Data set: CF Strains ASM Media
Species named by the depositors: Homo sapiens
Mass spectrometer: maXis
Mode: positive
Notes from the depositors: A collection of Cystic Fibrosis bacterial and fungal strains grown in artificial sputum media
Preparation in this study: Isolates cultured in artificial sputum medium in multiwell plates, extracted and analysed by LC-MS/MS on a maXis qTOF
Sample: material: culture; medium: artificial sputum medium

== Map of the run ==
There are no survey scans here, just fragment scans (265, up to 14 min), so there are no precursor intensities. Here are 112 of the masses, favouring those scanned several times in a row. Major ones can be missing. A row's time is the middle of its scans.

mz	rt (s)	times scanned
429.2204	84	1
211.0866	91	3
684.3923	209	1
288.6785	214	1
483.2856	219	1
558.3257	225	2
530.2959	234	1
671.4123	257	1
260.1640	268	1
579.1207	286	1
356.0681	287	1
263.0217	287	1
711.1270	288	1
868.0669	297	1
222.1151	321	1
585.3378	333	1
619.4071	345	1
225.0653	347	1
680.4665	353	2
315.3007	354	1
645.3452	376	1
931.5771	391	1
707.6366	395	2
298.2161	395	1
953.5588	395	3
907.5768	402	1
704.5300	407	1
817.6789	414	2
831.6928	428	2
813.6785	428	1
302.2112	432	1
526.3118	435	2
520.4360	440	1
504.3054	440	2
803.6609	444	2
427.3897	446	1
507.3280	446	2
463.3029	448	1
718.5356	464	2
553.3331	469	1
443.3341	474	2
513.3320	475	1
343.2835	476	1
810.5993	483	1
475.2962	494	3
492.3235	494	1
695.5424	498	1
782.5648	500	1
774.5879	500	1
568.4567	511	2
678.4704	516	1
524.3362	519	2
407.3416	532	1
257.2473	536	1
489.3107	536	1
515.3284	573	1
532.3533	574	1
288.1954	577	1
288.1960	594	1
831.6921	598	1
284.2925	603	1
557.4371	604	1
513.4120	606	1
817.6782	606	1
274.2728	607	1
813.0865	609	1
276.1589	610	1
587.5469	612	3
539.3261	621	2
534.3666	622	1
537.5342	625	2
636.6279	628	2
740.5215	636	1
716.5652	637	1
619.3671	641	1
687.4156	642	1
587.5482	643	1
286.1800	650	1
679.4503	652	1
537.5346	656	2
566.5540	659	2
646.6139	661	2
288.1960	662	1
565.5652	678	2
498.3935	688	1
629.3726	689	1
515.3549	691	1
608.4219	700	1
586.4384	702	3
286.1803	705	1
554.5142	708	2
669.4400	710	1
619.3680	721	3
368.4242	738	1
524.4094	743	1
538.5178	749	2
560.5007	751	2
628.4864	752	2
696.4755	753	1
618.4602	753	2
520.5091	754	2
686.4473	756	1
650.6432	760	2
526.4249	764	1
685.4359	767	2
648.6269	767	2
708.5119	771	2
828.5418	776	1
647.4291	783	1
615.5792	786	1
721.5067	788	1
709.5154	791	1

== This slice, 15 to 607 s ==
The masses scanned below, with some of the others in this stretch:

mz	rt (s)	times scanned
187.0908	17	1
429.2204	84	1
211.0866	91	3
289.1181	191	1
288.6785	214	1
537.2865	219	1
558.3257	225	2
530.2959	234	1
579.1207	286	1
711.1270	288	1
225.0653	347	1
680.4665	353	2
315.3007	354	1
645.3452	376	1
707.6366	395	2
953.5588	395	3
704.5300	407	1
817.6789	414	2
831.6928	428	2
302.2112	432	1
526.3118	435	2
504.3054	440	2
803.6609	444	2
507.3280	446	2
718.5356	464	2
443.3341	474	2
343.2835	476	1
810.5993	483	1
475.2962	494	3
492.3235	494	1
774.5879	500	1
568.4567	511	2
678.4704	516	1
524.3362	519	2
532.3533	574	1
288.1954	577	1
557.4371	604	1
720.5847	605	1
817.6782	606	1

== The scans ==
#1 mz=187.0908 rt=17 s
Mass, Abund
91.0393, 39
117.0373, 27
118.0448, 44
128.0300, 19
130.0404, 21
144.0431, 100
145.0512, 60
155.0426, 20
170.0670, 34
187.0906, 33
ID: No confident formula. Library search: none.

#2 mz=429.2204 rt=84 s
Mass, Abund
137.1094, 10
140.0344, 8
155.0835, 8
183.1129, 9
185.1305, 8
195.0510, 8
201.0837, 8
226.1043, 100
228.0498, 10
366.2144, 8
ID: By mass alone: 140.0344 C6H6NO3+. No confident formula. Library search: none.

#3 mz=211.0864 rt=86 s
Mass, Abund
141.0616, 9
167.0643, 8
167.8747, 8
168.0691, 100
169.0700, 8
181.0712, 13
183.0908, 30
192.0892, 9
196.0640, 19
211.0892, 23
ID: Likely formula C13H10N2O ([M+H]+, ion C13H11N2O+). This scan alone may not settle the call.
Fragment ions: m/z 183.0908 C12H11N2+ (loss of CO); m/z 211.0892 precursor
Possible structures (probability): Pyocyanin, C[n+]1c2ccccc2nc2c([O-])cccc21 as [M+H]+: 9%; 1-Methoxyphenazine, COc1cccc2nc3ccccc3nc12 as [M+H]+: 8%; C[n+]1c2ccccc2nc2cc(O)ccc21 as [M]+: 7%; none of these: 76%

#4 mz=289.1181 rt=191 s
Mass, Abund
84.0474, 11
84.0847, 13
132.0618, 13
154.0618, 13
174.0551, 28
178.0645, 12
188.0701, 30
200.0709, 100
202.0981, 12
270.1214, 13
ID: Likely formula C15H16N2O4 ([M+H]+, ion C15H17N2O4+).
Fragment ions: m/z 174.0551 C10H8NO2+ (loss of C5H9NO2); m/z 178.0645 C13H8N+; m/z 188.0701 C11H10NO2+ (loss of C4H7NO2); m/z 200.0709 C12H10NO2+ (loss of C3H7NO2)
Possible structures for C15H16N2O4 [M+H]+ (probability): Apaziquone, Cn1c(C=CCO)c(CO)c2c1C(=O)C=C(N1CC1)C2=O: 46%; CN(C)C(=O)OC1COc2ccc3[nH]c(=O)ccc3c2C1: 8%; CCNC(=O)OC1COc2ccc3[nH]c(=O)ccc3c2C1: 5%; none of these: 41%

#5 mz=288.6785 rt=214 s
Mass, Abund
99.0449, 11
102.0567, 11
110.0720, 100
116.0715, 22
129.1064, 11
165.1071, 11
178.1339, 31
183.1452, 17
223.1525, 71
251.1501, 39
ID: No confident formula. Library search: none.

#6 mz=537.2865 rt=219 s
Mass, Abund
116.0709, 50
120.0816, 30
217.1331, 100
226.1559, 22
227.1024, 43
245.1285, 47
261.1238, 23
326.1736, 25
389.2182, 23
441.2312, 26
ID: By mass alone: 120.0816 C8H10N+, 116.0709 C5H10NO2+. Possible markers: 120.0816 (phenylalanine immonium). No confident formula. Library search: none.

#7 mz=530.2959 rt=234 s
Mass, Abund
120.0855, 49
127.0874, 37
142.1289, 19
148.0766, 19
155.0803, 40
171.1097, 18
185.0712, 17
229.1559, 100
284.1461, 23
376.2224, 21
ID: Best ion formula, uncertain: C27H40N5O6+. This scan alone may not settle the call.
Fragment ions: m/z 127.0874 C6H11N2O+; m/z 148.0766 C9H10NO+; m/z 185.0712 C11H9N2O+; m/z 229.1559 C11H21N2O3+
Possible structures for C27H39N5O6 [M+H]+ (probability): CCC(C)C(NC(=O)C1CCCN1C(=O)C(Cc1ccccc1)NC(=O)C1CCCN1C(=O)CN)C(=O)O: 13%; CC(C)CC(NC(=O)C1CCCN1C(=O)C(Cc1ccccc1)NC(=O)C1CCCN1C(=O)CN)C(=O)O: 8%; CC=C(NC(=O)C(C)N)C(=O)NC(Cc1ccccc1)C(=O)N1CCCC1C(=O)NC(CC(C)C)C(=O)O (in silico): 3%; none of these: 76%

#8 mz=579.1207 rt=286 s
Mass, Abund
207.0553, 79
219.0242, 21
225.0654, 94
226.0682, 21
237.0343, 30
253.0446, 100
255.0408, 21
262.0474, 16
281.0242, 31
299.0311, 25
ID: Best ion formula, uncertain: C27H23N4O9S+.

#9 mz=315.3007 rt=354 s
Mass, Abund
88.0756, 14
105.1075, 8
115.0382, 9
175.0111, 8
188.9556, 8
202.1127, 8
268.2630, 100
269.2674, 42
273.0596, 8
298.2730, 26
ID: Likely formula C18H38N2O2 ([M+H]+, ion C18H39N2O2+).
Fragment ions: m/z 88.0756 C4H10NO+; m/z 268.2630 C17H34NO+ (loss of CH5NO); m/z 298.2730 C18H36NO2+ (loss of NH3)

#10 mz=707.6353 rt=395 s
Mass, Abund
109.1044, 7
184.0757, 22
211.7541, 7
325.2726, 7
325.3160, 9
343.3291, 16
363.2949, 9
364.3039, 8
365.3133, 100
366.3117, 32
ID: No confident formula. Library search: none.

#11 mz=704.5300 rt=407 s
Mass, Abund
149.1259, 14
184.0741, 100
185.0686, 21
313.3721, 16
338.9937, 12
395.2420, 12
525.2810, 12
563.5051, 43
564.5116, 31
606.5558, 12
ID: Losses from the precursor: H3PO4 to 606.5558. No confident formula. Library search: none.

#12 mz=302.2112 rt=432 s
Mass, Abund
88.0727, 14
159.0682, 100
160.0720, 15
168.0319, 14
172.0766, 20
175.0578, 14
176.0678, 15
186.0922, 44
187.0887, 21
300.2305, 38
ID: Likely formula C19H27NO2 ([M+H]+, ion C19H28NO2+).

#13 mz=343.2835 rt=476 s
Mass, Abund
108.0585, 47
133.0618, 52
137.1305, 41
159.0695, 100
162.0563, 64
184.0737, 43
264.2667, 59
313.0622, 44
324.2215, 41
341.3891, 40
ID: No confident formula. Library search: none.

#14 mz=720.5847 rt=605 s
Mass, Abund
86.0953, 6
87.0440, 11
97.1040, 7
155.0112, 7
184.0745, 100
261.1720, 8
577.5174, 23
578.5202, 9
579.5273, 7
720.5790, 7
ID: By mass alone: 87.0440 C4H7O2+, 86.0953 C5H12N+. No confident formula. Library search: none.

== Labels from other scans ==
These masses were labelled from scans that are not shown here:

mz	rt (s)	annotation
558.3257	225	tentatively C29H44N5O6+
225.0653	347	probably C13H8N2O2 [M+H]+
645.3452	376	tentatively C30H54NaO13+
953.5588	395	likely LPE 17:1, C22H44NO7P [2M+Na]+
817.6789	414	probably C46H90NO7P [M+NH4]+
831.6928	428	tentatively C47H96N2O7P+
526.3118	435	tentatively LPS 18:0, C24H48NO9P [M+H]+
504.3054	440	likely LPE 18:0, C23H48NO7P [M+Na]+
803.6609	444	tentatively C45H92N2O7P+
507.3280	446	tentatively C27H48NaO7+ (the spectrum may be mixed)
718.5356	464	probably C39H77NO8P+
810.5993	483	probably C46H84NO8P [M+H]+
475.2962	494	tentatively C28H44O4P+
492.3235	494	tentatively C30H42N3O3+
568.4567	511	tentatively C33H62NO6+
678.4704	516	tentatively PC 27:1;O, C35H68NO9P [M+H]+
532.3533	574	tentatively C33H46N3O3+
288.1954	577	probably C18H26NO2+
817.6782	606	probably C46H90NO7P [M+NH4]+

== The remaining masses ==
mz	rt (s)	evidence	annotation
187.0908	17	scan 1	unassigned
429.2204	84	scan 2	unassigned
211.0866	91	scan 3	probably C13H10N2O [M+H]+
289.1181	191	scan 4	probably C15H16N2O4 [M+H]+
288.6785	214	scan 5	unassigned
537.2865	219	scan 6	unassigned
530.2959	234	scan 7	tentatively C27H40N5O6+
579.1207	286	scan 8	tentatively C27H23N4O9S+
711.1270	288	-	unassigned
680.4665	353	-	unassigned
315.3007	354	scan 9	probably C18H38N2O2 [M+H]+
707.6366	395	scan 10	unassigned
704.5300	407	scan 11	unassigned
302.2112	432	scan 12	probably C19H27NO2 [M+H]+
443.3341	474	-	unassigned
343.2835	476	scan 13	unassigned
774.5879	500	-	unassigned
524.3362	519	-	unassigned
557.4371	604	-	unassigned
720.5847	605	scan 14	unassigned